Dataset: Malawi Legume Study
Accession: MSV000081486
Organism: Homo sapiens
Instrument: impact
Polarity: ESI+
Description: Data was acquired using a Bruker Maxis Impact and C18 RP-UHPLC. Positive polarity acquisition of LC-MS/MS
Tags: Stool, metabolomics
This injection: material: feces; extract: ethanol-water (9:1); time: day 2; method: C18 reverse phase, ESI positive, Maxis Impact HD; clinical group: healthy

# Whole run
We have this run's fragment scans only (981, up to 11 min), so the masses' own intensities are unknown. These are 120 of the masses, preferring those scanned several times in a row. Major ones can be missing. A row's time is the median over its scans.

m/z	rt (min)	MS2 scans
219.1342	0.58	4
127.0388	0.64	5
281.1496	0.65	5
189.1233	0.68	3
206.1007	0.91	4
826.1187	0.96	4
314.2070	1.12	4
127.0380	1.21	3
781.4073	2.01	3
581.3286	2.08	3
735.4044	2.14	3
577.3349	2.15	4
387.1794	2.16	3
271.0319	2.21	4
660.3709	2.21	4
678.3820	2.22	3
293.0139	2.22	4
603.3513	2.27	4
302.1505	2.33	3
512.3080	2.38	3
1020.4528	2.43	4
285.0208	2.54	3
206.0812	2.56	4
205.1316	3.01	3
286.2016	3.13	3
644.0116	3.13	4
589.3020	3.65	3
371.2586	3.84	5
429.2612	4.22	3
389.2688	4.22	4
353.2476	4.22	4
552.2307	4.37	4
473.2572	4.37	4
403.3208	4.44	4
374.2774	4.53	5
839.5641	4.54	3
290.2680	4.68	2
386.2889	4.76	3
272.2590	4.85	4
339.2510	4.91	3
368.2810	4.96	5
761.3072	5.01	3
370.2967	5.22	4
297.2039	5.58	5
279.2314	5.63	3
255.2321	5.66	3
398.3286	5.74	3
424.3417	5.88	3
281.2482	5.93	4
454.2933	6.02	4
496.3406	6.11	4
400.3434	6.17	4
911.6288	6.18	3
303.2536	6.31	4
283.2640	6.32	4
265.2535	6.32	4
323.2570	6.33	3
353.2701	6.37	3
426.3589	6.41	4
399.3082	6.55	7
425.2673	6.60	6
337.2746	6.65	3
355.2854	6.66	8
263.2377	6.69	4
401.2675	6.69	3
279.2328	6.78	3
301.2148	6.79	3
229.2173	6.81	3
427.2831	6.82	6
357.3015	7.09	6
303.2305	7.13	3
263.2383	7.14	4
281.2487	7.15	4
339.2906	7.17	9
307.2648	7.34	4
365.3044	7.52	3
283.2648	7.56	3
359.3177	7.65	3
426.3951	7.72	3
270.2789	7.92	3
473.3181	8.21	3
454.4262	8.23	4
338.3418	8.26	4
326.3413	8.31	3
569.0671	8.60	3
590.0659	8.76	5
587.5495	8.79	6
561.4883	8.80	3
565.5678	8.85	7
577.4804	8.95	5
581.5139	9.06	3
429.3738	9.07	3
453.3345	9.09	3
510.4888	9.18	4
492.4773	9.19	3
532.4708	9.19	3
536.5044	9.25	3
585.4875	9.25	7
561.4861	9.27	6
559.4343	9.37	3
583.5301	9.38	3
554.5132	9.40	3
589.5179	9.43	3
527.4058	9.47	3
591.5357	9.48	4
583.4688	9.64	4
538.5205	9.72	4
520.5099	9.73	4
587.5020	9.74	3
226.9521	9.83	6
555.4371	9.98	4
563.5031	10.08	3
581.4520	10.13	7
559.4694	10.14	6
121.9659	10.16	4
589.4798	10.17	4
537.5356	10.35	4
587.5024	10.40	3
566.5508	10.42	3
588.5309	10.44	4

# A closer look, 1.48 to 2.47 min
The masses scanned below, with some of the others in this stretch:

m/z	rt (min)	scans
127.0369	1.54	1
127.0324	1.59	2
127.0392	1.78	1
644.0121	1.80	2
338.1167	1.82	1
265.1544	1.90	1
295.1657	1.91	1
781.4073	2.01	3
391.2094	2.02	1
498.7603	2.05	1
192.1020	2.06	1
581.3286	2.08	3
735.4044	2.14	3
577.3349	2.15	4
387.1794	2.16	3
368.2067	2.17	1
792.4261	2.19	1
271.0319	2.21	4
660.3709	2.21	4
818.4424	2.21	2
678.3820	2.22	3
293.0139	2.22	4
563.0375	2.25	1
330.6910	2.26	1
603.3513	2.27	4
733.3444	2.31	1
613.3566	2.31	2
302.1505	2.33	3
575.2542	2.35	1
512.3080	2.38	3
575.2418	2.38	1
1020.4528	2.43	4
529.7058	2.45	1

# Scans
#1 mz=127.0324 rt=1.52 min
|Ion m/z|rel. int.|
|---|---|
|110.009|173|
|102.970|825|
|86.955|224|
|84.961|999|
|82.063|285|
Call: Likely inorganic or metal-containing ion. A better scan would help confirm this.

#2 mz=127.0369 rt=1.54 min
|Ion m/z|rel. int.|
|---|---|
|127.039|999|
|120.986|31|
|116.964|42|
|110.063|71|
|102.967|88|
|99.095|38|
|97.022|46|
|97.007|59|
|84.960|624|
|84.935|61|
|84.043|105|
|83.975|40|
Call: Likely inorganic or metal-containing ion.

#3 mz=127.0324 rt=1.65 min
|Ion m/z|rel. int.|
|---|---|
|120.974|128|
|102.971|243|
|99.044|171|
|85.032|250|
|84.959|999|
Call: Likely inorganic or metal-containing ion. A better scan would help confirm this.

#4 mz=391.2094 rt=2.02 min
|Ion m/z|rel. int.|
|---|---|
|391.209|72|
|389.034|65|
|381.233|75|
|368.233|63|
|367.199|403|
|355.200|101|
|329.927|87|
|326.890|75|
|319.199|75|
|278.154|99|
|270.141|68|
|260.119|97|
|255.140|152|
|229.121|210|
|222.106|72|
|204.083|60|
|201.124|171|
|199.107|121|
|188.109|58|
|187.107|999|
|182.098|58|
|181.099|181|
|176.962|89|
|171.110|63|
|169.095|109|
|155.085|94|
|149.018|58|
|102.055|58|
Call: Small ions: 155.085 C12H11+, 102.055 C4H8NO2+.

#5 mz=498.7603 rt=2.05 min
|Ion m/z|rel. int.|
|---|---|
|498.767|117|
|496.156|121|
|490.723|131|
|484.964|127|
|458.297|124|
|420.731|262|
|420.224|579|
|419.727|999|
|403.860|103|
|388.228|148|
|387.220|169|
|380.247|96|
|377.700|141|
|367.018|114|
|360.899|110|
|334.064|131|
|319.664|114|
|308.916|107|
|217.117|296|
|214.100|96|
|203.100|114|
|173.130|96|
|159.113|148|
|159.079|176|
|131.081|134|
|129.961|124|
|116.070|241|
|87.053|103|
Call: Small ions: 131.081 C5H11N2O2+, 116.070 C5H10NO2+.

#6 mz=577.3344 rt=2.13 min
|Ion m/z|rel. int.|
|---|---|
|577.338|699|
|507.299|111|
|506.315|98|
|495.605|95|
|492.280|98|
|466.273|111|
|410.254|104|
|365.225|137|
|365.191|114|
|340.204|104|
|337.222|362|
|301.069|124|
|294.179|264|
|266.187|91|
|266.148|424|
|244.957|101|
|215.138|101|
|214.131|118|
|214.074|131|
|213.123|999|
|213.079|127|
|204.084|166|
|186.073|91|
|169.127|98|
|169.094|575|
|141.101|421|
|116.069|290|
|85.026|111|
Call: C28H45N6O7+; most likely C28H44N6O7 as [M+H]+. No structure assigned. Likely class: Polypeptides. A better scan would help confirm this.
Peak assignments: 186.073 C3H12N3O6+ | 213.123 C10H17N2O3+ | 214.074 C10H8N5O+ | 214.131 C8H16N5O2+ | 215.138 C10H19N2O3+ | 266.187 C14H24N3O2+ | 294.179 C10H24N5O5+ | 365.225 C23H29N2O2+ | 466.273 C27H36N3O4+ | 492.280 C24H38N5O6+ (C4H7NO lost) | 577.338 precursor
Structure candidates for C28H44N6O7 [M+H]+, most likely first: CC(N)C(=O)N1CCCC1C(=O)N1CCCC1C(=O)NC(C(=O)N1CCCC1C(=O)N1CCCC1C(=O)O)C(C)C (in silico) 0.17 | other 0.83

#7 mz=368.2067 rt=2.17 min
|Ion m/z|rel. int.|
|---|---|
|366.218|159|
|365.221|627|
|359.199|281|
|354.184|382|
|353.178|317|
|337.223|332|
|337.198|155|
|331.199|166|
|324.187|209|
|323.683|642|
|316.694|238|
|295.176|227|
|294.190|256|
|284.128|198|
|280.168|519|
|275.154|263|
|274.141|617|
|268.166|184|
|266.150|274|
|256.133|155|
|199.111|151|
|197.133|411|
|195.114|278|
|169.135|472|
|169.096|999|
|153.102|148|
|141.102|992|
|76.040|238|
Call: Small ions: 169.135 C9H17N2O+, 76.040 C2H6NO2+.

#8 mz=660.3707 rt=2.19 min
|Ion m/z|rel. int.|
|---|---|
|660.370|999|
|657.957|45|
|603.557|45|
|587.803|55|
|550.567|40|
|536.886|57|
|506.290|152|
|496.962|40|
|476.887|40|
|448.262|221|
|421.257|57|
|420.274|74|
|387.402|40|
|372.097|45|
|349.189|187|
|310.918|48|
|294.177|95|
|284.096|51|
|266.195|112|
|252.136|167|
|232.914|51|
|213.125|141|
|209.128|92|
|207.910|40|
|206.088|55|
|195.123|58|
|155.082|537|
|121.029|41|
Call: C32H50N7O8+; most likely C32H49N7O8 as [M+H]+. No structure assigned. Likely class: Polypeptides. A better scan would help confirm this.
Peak assignments: 121.029 C7H5O2+ | 155.082 C7H11N2O2+ | 206.088 C5H12N5O4+ | 209.128 C11H17N2O2+ | 213.125 C10H17N2O3+ | 294.177 C10H24N5O5+ | 372.097 C16H14N5O6+ | 448.262 C27H34N3O3+ | 660.370 precursor
Structure candidates for C32H49N7O8 [M+H]+, most likely first: CC(C)C(NC(=O)C1CCCN1C(=O)C1CCCN1C(=O)C1CCCN1C(=O)CN)C(=O)N1CCCC1C(=O)N1CCCC1C(=O)O (in silico) 0.12 | other 0.88

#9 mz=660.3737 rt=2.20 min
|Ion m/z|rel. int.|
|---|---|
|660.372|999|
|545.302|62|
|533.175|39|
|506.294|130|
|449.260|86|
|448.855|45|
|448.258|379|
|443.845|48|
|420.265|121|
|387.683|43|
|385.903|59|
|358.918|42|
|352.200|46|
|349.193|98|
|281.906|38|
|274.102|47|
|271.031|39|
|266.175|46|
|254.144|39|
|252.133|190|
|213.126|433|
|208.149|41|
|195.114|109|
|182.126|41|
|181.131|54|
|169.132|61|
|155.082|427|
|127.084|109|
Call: C32H50N7O8+; most likely C32H49N7O8 as [M+H]+. No structure assigned. Likely class: Polypeptides.
Peak assignments: 155.082 C7H11N2O2+ | 181.131 C5H17N4O3+ | 195.114 C10H15N2O2+ | 266.175 C15H24NO3+ | 420.265 C26H34N3O2+ | 660.372 precursor
Structure candidates for C32H49N7O8 [M+H]+, most likely first: CC(C)C(NC(=O)C1CCCN1C(=O)C1CCCN1C(=O)C1CCCN1C(=O)CN)C(=O)N1CCCC1C(=O)N1CCCC1C(=O)O (in silico) 0.15 | other 0.85

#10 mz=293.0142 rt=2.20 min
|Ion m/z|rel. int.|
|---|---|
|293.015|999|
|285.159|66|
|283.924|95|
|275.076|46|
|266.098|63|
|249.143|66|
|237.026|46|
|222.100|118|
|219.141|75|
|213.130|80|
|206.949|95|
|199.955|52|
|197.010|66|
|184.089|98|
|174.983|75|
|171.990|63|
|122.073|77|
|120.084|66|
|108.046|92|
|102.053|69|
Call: Tentative composition C9H10N4NaO2S2+. A better scan would help confirm this.

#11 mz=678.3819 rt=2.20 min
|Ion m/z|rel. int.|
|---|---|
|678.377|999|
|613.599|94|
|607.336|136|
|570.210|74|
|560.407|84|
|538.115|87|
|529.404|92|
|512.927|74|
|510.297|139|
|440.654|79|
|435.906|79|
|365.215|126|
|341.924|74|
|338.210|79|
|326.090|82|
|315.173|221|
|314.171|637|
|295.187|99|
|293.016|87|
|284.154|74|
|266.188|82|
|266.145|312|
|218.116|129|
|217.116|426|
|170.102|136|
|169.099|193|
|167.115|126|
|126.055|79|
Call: C32H52N7O9+; most likely C32H51N7O9 as [M+H]+. No structure assigned. A better scan would help confirm this.
Peak assignments: 126.055 C6H8NO2+ | 167.115 C4H15N4O3+ | 169.099 C8H13N2O2+ | 266.145 C8H20N5O5+ | 266.188 C14H24N3O2+ | 607.336 C30H47N4O9+ (C2H5N3 lost) | 678.377 precursor
Structure candidates for C32H51N7O9 [M+H]+, most likely first: CC(N)C(=O)N1CCCC1C(=O)N1CCCC1C(=O)NC(C(=O)N1CCCC1C(=O)N1CCCC1C(=O)NC(C(=O)O)C(C)O)C(C)C (in silico) 0.16 | other 0.84

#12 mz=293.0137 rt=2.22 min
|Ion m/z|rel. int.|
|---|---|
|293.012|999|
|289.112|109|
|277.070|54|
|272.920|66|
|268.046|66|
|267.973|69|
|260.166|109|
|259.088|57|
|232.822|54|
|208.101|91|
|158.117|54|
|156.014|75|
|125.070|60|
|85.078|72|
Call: Tentative composition C9H10N4NaO2S2+. A better scan would help confirm this.

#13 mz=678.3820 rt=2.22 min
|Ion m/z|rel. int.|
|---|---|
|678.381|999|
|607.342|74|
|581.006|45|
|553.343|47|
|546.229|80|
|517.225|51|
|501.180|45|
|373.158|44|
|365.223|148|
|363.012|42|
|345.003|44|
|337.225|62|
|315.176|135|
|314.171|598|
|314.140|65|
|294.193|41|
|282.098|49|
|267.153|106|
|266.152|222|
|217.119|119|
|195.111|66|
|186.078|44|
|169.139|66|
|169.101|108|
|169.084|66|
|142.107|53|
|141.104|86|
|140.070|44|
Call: C32H52N7O9+; most likely C32H51N7O9 as [M+H]+. No structure assigned. Likely class: Polypeptides. A better scan would help confirm this.
Peak assignments: 140.070 C7H10NO2+ | 141.104 C7H13N2O+ | 169.101 C13H13+ | 365.223 C23H29N2O2+ | 607.342 C29H47N6O8+ (C3H5NO lost) | 678.381 precursor
Structure candidates for C32H51N7O9 [M+H]+, most likely first: CC(N)C(=O)N1CCCC1C(=O)N1CCCC1C(=O)NC(C(=O)N1CCCC1C(=O)N1CCCC1C(=O)NC(C(=O)O)C(C)O)C(C)C (in silico) 0.16 | other 0.84

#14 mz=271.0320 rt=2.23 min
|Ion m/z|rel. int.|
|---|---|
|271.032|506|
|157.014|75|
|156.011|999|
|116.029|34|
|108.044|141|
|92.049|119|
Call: sulfamethizole, C9H10N4O2S2, [M+H]+, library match (level 2). SMILES Cc1nnc(NS(=O)(=O)c2ccc(N)cc2)s1. Belongs to Benzenoids > Benzene and substituted derivatives.
Peak assignments: 92.049 C6H6N+ from *c1ccc(N)cc1 | 108.044 C6H6NO+ (C3H5N3OS2 lost) | 116.029 C3H6N3S+ (C6H5NO2S lost) | 156.011 C6H6NO2S+ from *S(=O)(=O)c1ccc(N)cc1 | 271.032 precursor

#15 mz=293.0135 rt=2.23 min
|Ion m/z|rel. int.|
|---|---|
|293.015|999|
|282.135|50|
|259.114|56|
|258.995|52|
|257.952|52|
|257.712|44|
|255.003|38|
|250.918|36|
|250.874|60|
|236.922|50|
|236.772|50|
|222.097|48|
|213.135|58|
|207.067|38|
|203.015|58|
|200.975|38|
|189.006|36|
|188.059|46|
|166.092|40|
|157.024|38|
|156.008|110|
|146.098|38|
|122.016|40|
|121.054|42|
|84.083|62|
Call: Appears at about the same time as scan 14, and together they fit one molecule, C9H10N4O2S2, as [M+H]+ there and [M+Na]+ here. The ion is then C9H10N4NaO2S2+.

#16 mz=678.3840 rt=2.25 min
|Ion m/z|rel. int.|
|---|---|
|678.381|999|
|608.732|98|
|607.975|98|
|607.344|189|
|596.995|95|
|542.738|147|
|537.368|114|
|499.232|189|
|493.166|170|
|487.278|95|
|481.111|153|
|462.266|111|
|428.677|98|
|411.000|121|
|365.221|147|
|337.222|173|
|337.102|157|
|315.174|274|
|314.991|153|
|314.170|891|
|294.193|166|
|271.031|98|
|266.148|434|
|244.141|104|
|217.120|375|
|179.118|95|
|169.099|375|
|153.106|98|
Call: C32H52N7O9+; most likely C32H51N7O9 as [M+H]+. No structure assigned. Likely class: Polypeptides. A better scan would help confirm this.
Peak assignments: 179.118 C10H15N2O+ | 244.141 C9H18N5O3+ | 314.170 C14H24N3O5+ | 493.166 C20H25N6O9+ (C12H27N lost) | 607.344 C29H47N6O8+ (C3H5NO lost) | 678.381 precursor
Structure candidates for C32H51N7O9 [M+H]+, most likely first: CC(N)C(=O)N1CCCC1C(=O)N1CCCC1C(=O)NC(C(=O)N1CCCC1C(=O)N1CCCC1C(=O)NC(C(=O)O)C(C)O)C(C)C (in silico) 0.16 | other 0.84

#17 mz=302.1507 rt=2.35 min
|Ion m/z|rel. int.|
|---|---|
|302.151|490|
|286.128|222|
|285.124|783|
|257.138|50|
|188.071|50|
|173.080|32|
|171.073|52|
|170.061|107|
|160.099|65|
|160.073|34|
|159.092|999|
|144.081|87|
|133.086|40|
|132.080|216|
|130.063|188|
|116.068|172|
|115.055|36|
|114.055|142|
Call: Likely trp-pro, NC(Cc1c[nH]c2ccccc12)C(=O)N1CCCC1C(=O)O or a close isomer (C16H19N3O3, [M+H]+). Likely class: Carboxylic acids and derivatives.
Peak assignments: 114.055 C5H8NO2+ (C11H12N2O lost) | 144.081 C10H10N+ (C6H10N2O3 lost) | 159.092 C10H11N2+ (C6H9NO3 lost) | 170.061 C11H8NO+ (C5H12N2O2 lost) | 188.071 C11H10NO2+ (C5H10N2O lost) | 285.124 C16H17N2O3+ (NH3 lost) | 302.151 precursor

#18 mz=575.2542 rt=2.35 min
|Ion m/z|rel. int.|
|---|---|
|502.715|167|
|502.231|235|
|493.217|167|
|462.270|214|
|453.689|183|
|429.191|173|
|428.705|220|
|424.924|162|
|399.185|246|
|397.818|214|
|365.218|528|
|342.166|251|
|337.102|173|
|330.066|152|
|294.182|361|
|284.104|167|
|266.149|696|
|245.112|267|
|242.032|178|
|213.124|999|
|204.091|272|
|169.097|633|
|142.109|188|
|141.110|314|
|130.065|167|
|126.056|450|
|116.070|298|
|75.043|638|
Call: Small ions: 130.065 C9H8N+, 116.070 C5H10NO2+, 75.043 C3H7O2+.

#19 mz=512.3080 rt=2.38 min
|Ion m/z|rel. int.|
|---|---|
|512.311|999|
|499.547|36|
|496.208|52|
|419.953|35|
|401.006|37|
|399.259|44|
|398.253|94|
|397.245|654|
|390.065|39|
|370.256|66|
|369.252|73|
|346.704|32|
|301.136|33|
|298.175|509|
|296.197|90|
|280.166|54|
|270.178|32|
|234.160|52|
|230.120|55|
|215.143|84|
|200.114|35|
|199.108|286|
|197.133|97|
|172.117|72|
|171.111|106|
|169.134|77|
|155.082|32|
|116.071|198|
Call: Tentative composition C24H42N5O7+.
Peak assignments: 116.071 C5H10NO2+ | 155.082 C7H11N2O2+ | 169.134 C9H17N2O+ | 197.133 C15H17+ | 199.108 C9H15N2O3+ | 200.114 C7H14N5O2+ | 215.143 C15H19O+ | 230.120 C14H16NO2+ | 234.160 C13H20N3O+ | 270.178 C8H24N5O5+ | 280.166 C14H22N3O3+ | 296.197 C15H26N3O3+ | 298.175 C14H24N3O4+ | 370.256 C15H36N3O7+ (C9H6N2 lost) | 397.245 C19H33N4O5+ (C5H9NO2 lost) | 512.311 precursor

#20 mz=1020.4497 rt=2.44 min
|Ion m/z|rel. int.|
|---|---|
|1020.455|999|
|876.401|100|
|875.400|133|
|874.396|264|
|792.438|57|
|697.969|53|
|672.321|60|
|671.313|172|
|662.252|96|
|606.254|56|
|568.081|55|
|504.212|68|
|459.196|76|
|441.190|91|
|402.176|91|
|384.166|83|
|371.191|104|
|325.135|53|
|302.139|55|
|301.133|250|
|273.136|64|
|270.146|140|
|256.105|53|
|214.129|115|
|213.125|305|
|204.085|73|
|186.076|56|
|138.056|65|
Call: Precursor loses C6H10O4 to 874.396. Small ions: 138.056 C7H8NO2+.

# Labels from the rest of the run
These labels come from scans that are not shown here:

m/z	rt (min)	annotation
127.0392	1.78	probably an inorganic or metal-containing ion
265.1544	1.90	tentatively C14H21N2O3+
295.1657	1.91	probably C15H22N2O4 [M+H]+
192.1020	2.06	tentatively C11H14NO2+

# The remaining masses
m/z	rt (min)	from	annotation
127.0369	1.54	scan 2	probably an inorganic or metal-containing ion
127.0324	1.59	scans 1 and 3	probably an inorganic or metal-containing ion
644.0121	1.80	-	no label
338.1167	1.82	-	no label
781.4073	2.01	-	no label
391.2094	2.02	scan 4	no label
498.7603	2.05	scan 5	no label
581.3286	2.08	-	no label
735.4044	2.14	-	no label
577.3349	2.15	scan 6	probably C28H44N6O7 [M+H]+
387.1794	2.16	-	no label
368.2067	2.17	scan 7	no label
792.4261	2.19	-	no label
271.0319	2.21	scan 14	putatively sulfamethizole, C9H10N4O2S2 [M+H]+, often an added standard
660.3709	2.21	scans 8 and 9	probably C32H49N7O8 [M+H]+
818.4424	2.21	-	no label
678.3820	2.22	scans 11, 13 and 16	probably C32H51N7O9 [M+H]+
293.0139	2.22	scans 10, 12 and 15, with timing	probably [M+Na]+ of the molecule that gives 271.0319 (putatively sulfamethizole), often an added standard
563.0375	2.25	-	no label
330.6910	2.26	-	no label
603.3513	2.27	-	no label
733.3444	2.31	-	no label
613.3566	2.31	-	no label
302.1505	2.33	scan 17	likely trp-pro or an isomer, C16H19N3O3 [M+H]+
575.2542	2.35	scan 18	no label
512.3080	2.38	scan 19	tentatively C24H42N5O7+
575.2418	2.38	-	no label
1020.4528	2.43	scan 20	no label
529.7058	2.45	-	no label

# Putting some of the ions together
- At 2.21 min, 2 masses probably come from one molecule, putatively sulfamethizole (C9H10N4O2S2), often an added standard: 271.0319 [M+H]+ and 293.0139 [M+Na]+.